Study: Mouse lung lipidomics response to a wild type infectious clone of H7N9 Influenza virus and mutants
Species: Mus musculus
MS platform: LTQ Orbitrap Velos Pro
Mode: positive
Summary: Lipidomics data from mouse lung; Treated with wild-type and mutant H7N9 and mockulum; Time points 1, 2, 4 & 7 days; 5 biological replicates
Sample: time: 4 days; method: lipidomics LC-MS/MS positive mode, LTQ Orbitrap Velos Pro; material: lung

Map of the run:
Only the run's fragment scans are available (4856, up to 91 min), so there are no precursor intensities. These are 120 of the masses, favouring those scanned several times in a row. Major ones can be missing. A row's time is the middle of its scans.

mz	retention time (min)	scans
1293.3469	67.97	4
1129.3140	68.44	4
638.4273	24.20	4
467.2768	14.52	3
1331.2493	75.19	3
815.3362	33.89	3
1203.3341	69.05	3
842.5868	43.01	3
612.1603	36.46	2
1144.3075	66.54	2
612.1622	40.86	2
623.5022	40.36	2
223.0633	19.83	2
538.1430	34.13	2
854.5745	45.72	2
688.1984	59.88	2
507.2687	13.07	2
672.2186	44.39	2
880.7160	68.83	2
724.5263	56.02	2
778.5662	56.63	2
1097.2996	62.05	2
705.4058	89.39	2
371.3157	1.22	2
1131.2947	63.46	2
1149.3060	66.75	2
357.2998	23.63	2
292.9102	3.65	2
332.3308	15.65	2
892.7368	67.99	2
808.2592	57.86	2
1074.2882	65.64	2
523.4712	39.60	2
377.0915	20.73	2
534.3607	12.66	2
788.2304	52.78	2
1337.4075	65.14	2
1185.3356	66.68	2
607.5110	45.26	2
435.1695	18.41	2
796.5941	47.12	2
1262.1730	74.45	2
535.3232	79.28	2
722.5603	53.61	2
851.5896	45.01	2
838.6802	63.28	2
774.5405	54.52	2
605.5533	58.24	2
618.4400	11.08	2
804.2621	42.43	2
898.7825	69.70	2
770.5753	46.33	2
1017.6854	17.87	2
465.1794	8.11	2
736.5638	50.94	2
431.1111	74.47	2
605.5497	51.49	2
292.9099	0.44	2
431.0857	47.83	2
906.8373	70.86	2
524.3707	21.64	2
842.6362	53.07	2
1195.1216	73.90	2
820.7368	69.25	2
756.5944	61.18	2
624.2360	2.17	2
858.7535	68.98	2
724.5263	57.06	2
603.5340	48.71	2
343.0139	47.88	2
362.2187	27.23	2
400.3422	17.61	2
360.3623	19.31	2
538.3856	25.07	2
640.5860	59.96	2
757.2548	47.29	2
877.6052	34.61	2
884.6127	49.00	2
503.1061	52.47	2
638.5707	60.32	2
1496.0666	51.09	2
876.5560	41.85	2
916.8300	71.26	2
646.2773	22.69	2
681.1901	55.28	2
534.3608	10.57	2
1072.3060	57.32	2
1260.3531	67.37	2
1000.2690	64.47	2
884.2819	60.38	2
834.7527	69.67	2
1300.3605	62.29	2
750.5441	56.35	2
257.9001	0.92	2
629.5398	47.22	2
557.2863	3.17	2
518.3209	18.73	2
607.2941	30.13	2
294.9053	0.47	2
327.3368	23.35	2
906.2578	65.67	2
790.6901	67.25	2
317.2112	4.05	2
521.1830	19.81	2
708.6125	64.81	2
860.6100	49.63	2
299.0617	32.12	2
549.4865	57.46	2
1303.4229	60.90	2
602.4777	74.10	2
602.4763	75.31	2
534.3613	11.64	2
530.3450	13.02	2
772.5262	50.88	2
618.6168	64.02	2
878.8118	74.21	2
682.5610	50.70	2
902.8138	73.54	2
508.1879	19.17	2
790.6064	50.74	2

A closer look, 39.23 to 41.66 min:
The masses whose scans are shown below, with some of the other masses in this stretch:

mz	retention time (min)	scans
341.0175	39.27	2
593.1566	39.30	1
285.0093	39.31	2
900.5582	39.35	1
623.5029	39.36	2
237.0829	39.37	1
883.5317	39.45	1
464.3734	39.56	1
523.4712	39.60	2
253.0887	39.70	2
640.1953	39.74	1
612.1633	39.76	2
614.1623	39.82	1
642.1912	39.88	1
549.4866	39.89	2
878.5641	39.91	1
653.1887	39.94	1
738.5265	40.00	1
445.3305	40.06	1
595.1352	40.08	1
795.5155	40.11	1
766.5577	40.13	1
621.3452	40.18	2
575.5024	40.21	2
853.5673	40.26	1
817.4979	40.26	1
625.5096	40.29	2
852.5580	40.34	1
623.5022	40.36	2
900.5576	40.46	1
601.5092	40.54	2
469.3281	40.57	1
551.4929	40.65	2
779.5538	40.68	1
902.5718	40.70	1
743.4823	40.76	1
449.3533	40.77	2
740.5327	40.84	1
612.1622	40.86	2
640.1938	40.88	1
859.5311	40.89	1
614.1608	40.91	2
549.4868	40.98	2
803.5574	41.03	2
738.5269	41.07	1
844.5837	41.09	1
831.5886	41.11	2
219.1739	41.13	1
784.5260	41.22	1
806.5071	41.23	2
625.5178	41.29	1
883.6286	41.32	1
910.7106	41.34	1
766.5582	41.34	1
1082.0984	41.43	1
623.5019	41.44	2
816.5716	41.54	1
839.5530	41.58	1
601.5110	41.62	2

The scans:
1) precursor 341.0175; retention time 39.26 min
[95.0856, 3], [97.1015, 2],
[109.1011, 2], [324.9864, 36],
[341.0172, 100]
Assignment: Low-mass fragments fit 109.1011 C8H13+, 95.0856 C7H11+. Formula candidates: C10H15O9P2+, score 0.39. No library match.

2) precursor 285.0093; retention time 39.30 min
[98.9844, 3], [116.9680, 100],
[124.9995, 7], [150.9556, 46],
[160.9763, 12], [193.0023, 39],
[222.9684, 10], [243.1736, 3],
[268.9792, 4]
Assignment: Likely inorganic or metal-containing ion. (p = 0.80)

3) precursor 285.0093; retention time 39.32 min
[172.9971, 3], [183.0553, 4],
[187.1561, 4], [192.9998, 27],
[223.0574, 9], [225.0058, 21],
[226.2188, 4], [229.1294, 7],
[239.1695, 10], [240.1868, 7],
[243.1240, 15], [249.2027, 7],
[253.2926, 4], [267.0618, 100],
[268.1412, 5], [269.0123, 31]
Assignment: Likely inorganic or metal-containing ion. This scan alone may not settle the call. (p = 0.78)

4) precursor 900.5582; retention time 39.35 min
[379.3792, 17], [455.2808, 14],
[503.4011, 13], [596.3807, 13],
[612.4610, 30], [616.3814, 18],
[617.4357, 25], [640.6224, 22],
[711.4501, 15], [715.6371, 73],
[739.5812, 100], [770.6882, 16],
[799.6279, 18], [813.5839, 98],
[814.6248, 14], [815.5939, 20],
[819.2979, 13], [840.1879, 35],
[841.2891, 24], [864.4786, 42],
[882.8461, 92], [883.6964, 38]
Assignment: Ion formula probably C47H83NO13P+. This ion alone may not settle the call. Some main peaks are unassigned, so the spectrum may be mixed.

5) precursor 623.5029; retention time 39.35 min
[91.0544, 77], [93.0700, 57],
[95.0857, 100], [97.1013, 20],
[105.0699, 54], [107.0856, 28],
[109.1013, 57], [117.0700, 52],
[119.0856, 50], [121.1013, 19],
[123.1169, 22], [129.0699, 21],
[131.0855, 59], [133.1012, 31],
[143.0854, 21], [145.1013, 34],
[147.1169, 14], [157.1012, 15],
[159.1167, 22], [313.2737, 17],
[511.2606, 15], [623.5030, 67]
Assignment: C41H67O4+; most likely C41H68O5 as [M+H-H2O]+. No structure assigned. (p = 0.96). Likely class: Glycerolipids.
Peak formulas, by exact mass:
91.0544 C7H7+
93.0700 C7H9+
95.0857 C7H11+
97.1013 C7H13+
105.0699 C8H9+
107.0856 C8H11+
109.1013 C8H13+
117.0700 C9H9+
119.0856 C9H11+
121.1013 C9H13+
123.1169 C9H15+
129.0699 C10H9+
131.0855 C10H11+
133.1012 C10H13+
143.0854 C11H11+
145.1013 C11H13+
147.1169 C11H15+
157.1012 C12H13+
159.1167 C12H15+
313.2737 C19H37O3+
623.5030 C41H67O4+ precursor

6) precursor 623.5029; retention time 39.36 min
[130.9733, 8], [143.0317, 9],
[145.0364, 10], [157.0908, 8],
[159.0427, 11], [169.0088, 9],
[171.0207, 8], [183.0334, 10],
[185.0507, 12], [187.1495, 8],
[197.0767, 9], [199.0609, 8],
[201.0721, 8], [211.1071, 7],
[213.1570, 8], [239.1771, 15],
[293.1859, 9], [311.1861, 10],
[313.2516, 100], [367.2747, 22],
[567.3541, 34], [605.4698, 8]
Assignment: Composition C41H67O4+; not identified further. This scan alone may not settle the call.

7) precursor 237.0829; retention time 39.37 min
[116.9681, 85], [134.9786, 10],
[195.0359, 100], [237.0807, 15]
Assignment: Likely inorganic or metal-containing ion. (p = 0.93)

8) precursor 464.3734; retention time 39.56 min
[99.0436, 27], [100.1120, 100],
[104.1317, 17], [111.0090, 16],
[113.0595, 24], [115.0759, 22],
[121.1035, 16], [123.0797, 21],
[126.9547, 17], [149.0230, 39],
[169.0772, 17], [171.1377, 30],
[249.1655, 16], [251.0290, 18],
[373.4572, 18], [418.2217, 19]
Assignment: Ion formula probably C28H50NO4+. (p = 0.90).
Peak formulas, by exact mass:
99.0436 C5H7O2+
113.0595 C6H9O2+
115.0759 C6H11O2+
123.0797 C8H11O+
149.0230 C8H5O3+
171.1377 C10H19O2+

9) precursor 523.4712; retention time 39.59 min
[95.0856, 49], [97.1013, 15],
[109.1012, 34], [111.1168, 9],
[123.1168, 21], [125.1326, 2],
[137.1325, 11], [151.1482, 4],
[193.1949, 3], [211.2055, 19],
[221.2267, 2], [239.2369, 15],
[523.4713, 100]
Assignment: Ion formula probably C33H63O4+.
Peak formulas, by exact mass:
95.0856 C7H11+
97.1013 C7H13+
109.1012 C8H13+
111.1168 C8H15+
123.1168 C9H15+
125.1326 C9H17+
137.1325 C10H17+
151.1482 C11H19+
193.1949 C14H25+
211.2055 C14H27O+
221.2267 C16H29+
239.2369 C16H31O+
523.4713 C33H63O4+ precursor

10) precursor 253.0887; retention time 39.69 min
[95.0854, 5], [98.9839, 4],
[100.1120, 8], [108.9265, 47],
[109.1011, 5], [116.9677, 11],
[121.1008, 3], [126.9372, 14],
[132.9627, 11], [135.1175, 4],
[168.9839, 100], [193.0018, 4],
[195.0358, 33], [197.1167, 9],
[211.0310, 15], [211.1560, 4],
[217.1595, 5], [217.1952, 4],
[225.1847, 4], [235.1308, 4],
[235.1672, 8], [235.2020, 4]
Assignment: Low-mass fragments fit 95.0854 C7H11+. Formula: undetermined. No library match.

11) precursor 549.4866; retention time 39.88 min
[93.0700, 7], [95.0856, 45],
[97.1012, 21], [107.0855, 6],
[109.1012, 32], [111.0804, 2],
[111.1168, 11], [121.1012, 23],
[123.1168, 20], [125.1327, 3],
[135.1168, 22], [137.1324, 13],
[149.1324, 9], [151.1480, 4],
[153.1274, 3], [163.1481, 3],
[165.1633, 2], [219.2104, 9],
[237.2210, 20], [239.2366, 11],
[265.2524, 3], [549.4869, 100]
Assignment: C35H65O4+; most likely C35H66O5 as [M+H-H2O]+. No structure assigned. (p = 0.92).
Peak formulas, by exact mass:
93.0700 C7H9+
95.0856 C7H11+
97.1012 C7H13+
107.0855 C8H11+
109.1012 C8H13+
111.0804 C7H11O+
111.1168 C8H15+
121.1012 C9H13+
123.1168 C9H15+
125.1327 C9H17+
135.1168 C10H15+
137.1324 C10H17+
149.1324 C11H17+
151.1480 C11H19+
153.1274 C10H17O+
163.1481 C12H19+
165.1633 C12H21+
219.2104 C16H27+
237.2210 C16H29O+
239.2366 C16H31O+
265.2524 C18H33O+
549.4869 C35H65O4+ precursor

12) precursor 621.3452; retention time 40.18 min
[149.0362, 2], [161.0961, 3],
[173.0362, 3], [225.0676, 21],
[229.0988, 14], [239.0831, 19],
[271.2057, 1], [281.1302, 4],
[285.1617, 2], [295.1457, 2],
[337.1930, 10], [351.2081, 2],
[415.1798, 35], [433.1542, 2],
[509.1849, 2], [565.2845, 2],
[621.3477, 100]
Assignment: Formula candidates: C34H55O6P2+, score 0.51. The first would be C34H54O6P2 as [M+H]+. If C34H55O6P2+: assigned ions: 565.2845 C30H47O6P2+, 415.1798 C20H33O5P2+, 351.2081 C20H32O3P+, 337.1930 C19H30O3P+, 295.1457 C16H24O3P+, 285.1617 C15H26O3P+, 281.1302 C15H22O3P+, 239.0831 C12H16O3P+, 229.0988 C11H18O3P+, 225.0676 C11H14O3P+, 173.0362 C7H10O3P+, 161.0961 C11H13O+, 149.0362 C5H10O3P+. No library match.

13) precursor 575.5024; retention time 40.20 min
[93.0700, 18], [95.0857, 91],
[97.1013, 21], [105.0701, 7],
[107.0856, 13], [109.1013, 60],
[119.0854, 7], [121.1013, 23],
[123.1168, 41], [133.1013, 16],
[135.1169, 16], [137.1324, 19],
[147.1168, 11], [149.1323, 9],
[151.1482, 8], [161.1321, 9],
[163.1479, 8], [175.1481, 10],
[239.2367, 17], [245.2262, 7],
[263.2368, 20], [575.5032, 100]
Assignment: Composition C37H67O4+; not identified further. (p = 0.99).
Peak formulas, by exact mass:
93.0700 C7H9+
95.0857 C7H11+
97.1013 C7H13+
105.0701 C8H9+
107.0856 C8H11+
109.1013 C8H13+
119.0854 C9H11+
121.1013 C9H13+
123.1168 C9H15+
133.1013 C10H13+
135.1169 C10H15+
137.1324 C10H17+
147.1168 C11H15+
149.1323 C11H17+
151.1482 C11H19+
161.1321 C12H17+
163.1479 C12H19+
175.1481 C13H19+
239.2367 C16H31O+
245.2262 C18H29+
263.2368 C18H31O+
575.5032 C37H67O4+ precursor

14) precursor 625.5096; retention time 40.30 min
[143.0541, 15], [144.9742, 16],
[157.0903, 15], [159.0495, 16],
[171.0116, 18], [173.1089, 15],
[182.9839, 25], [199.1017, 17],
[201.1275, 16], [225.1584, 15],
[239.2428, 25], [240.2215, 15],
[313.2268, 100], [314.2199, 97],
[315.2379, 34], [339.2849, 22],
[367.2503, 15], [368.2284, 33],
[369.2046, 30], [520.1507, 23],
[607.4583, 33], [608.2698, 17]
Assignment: Ion formula probably C41H67O4+. What was isolated is the M+2 isotope of that ion.

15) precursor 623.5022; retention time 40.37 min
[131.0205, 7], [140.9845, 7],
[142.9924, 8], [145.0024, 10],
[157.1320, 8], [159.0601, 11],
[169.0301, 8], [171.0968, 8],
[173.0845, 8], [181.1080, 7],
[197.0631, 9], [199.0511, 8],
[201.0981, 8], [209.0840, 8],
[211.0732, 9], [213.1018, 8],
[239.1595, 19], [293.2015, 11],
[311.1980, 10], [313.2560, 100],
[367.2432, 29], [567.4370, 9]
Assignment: Composition C41H67O4+; not identified further. This scan alone may not settle the call. Some main peaks are unassigned, so the spectrum may be mixed.

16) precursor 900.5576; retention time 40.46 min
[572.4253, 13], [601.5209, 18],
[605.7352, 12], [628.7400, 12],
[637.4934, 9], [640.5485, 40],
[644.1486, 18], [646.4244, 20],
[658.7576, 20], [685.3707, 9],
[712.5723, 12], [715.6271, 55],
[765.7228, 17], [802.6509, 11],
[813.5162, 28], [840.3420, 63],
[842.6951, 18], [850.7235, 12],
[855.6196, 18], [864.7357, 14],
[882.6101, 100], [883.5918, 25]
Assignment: Ion formula probably C47H83NO13P+. Some main peaks are unassigned, so the spectrum may be mixed.

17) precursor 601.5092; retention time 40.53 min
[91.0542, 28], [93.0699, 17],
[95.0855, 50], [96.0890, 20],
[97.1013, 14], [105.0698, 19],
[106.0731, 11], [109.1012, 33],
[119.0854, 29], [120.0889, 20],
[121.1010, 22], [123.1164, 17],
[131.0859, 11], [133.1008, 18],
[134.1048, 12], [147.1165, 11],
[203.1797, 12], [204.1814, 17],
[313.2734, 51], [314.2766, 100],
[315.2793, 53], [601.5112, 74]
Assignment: Low-mass fragments fit 147.1165 C11H15+, 133.1008 C10H13+, 131.0859 C10H11+, 123.1164 C9H15+, 121.1010 C9H13+, 119.0854 C9H11+, 109.1012 C8H13+, 105.0698 C8H9+, 97.1013 C7H13+, 95.0855 C7H11+, 93.0699 C7H9+, 91.0542 C7H7+. Formula: undetermined. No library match.

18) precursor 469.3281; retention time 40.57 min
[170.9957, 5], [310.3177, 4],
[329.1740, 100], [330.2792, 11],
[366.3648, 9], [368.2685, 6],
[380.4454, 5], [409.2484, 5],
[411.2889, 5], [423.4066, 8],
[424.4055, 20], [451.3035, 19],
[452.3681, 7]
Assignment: Ion formula probably C28H46NaO4+. This ion alone may not settle the call.

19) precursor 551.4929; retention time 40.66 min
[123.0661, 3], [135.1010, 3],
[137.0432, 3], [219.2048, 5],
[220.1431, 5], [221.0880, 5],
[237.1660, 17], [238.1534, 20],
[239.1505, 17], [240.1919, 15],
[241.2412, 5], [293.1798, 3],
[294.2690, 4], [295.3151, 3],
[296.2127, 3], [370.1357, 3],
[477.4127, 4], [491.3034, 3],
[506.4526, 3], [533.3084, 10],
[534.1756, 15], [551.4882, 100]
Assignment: Low-mass fragments fit 135.1010 C6H15O3+. Formula: undetermined. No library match.

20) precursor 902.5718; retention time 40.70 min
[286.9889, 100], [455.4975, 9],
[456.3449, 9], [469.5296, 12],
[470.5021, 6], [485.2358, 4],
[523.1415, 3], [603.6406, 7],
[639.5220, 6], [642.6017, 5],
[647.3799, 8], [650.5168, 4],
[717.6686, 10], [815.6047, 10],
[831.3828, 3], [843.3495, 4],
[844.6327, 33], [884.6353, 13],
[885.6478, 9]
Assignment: Ion formula probably C47H85NO13P+. This ion alone may not settle the call. (p = 0.67).
Peak formulas, by exact mass:
456.3449 C22H51NO6P+
642.6017 C39H80NO5+

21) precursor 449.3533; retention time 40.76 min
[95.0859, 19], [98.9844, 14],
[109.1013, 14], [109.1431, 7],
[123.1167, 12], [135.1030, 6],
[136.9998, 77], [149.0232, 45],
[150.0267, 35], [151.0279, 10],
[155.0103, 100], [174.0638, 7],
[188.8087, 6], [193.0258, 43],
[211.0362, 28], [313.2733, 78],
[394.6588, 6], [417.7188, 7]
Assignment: Low-mass fragments fit 123.1167 C9H15+, 109.1013 C8H13+, 95.0859 C7H11+. Formula: undetermined. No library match.

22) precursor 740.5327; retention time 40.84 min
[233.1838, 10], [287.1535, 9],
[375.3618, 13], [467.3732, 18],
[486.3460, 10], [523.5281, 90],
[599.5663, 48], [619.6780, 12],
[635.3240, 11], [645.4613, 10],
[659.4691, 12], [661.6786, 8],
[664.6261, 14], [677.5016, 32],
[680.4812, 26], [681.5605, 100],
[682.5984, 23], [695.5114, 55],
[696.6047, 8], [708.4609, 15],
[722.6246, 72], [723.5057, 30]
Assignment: Neutral losses: NH3 to 723.5057, CH3NO to 695.5114. Formula: undetermined. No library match.

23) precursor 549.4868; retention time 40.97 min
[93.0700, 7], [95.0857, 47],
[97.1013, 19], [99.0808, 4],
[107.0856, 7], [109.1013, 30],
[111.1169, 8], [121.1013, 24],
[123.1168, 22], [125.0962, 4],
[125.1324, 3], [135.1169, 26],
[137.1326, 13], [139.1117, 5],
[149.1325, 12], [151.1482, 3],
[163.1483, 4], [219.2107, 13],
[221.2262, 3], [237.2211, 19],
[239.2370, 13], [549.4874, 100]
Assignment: C35H65O4+; most likely C35H66O5 as [M+H-H2O]+. No structure assigned. (p = 0.91). Likely class: Glycerolipids.
Peak formulas, by exact mass:
93.0700 C7H9+
95.0857 C7H11+
97.1013 C7H13+
99.0808 C6H11O+
107.0856 C8H11+
109.1013 C8H13+
111.1169 C8H15+
121.1013 C9H13+
123.1168 C9H15+
125.0962 C8H13O+
125.1324 C9H17+
135.1169 C10H15+
137.1326 C10H17+
139.1117 C9H15O+
149.1325 C11H17+
151.1482 C11H19+
163.1483 C12H19+
219.2107 C16H27+
221.2262 C16H29+
237.2211 C16H29O+
239.2370 C16H31O+
549.4874 C35H65O4+ precursor

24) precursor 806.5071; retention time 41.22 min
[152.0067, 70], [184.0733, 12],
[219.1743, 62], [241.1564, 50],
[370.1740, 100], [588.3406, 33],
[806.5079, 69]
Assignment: Tentatively CC(C)Cc1cc(Cn2c(=O)n(Cc3cc(CC(C)C)c(O)c(C(C)(C)C)c3)c(=O)n(Cc3cc(CC(C)C)c(O)c(C(C)(C)C)c3)c2=O)cc(C(C)(C)C)c1O or a related isomer (C48H69N3O6, [M+Na]+). (p = 0.50).
Peak formulas, by exact mass:
152.0067 C3H3N3NaO3+
219.1743 C15H23O+
241.1564 C15H22NaO+
370.1740 C18H25N3NaO4+
806.5079 C48H69N3NaO6+ precursor

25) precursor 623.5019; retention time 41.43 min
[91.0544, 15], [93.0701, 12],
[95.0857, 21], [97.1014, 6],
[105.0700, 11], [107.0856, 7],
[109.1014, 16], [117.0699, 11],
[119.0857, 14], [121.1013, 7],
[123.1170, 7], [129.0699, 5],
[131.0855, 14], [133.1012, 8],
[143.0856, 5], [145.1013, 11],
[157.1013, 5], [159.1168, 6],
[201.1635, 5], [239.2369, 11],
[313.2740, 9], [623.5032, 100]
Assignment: C41H67O4+; most likely C41H68O5 as [M+H-H2O]+. No structure assigned. (p = 0.96).
Peak formulas, by exact mass:
91.0544 C7H7+
93.0701 C7H9+
95.0857 C7H11+
97.1014 C7H13+
105.0700 C8H9+
107.0856 C8H11+
109.1014 C8H13+
117.0699 C9H9+
119.0857 C9H11+
121.1013 C9H13+
123.1170 C9H15+
129.0699 C10H9+
131.0855 C10H11+
133.1012 C10H13+
143.0856 C11H11+
145.1013 C11H13+
157.1013 C12H13+
159.1168 C12H15+
201.1635 C15H21+
239.2369 C16H31O+
313.2740 C19H37O3+
623.5032 C41H67O4+ precursor

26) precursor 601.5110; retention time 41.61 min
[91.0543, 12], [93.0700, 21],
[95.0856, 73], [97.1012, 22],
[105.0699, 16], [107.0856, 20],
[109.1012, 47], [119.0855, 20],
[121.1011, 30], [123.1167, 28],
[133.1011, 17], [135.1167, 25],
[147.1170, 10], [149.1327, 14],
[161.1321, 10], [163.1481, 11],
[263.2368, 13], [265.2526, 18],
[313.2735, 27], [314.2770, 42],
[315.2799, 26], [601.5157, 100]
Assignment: Low-mass fragments fit 163.1481 C12H19+, 161.1321 C12H17+, 149.1327 C11H17+, 147.1170 C11H15+, 135.1167 C10H15+, 133.1011 C10H13+, 123.1167 C9H15+, 121.1011 C9H13+, 119.0855 C9H11+, 109.1012 C8H13+, 107.0856 C8H11+, 105.0699 C8H9+, 97.1012 C7H13+, 95.0856 C7H11+, 93.0700 C7H9+, 91.0543 C7H7+. Formula: undetermined. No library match.

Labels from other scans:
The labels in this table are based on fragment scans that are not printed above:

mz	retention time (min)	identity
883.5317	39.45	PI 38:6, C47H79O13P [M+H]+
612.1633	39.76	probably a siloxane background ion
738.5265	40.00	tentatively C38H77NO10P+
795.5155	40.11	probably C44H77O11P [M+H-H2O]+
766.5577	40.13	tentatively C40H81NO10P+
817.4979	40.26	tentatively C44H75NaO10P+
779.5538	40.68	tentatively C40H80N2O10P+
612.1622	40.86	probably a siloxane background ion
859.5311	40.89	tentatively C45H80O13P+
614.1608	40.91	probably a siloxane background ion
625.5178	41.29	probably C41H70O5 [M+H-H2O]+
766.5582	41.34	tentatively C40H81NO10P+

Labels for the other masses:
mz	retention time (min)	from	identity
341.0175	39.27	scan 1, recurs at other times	unknown (perhaps background, or a peak's tail)
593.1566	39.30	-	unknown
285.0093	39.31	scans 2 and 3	probably an inorganic or metal-containing ion
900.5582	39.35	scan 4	tentatively C47H83NO13P+ (the spectrum may be mixed)
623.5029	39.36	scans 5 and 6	probably C41H68O5 [M+H-H2O]+
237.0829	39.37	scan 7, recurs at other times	probably an inorganic or metal-containing ion (perhaps background, or a peak's tail)
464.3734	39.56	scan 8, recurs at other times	tentatively C28H50NO4+ (perhaps background, or a peak's tail)
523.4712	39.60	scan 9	tentatively C33H63O4+
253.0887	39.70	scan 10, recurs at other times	unknown (perhaps background, or a peak's tail)
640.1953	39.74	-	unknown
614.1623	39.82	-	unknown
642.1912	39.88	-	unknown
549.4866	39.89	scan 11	probably C35H66O5 [M+H-H2O]+
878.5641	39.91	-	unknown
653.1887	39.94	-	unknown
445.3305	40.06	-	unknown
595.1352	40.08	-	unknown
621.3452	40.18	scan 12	unknown
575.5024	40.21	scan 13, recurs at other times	C37H67O4+ (perhaps background, or a peak's tail)
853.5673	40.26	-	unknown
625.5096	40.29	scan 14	perhaps an isotope peak of C41H67O4+
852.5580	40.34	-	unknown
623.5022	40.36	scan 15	probably C41H67O4+ (the spectrum may be mixed)
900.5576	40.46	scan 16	tentatively C47H83NO13P+ (the spectrum may be mixed)
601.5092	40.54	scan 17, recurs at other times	unknown (perhaps background, or a peak's tail)
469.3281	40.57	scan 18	tentatively C28H46NaO4+
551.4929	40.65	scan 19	unknown
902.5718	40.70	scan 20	tentatively C47H85NO13P+
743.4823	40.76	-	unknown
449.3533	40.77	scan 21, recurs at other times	unknown (perhaps background, or a peak's tail)
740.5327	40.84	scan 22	unknown
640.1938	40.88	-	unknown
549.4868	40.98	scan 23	probably C35H66O5 [M+H-H2O]+
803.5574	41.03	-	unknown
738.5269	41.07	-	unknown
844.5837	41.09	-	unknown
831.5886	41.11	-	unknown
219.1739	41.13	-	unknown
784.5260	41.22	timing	probably [M+H]+ of the molecule that gives 806.5071 (C48H69N3O6), usually a lab contaminant
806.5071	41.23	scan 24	tentatively CC(C)Cc1cc(Cn2c(=O)n(Cc3cc(CC(C)C)c(O)c(C(C)(C)C)c3)c(=O)n(Cc3cc(CC(C)C)c(O)c(C(C)(C)C)c3)c2=O)cc(C(C)(C)C)c1O or an isomer, C48H69N3O6 [M+Na]+, usually a lab contaminant
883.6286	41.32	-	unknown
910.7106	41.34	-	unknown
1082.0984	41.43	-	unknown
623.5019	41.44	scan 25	probably C41H68O5 [M+H-H2O]+
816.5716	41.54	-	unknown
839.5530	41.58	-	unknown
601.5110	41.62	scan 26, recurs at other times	unknown (perhaps background, or a peak's tail)

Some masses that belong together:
- At 41.23 min, 2 masses probably come from one molecule, tentatively CC(C)Cc1cc(Cn2c(=O)n(Cc3cc(CC(C)C)c(O)c(C(C)(C)C)c3)c(=O)n(Cc3cc(CC(C)C)c(O)c(C(C)(C)C)c3)c2=O)cc(C(C)(C)C)c1O or an isomer (C48H69N3O6), usually a lab contaminant: 806.5071 [M+Na]+ and 784.5260 [M+H]+.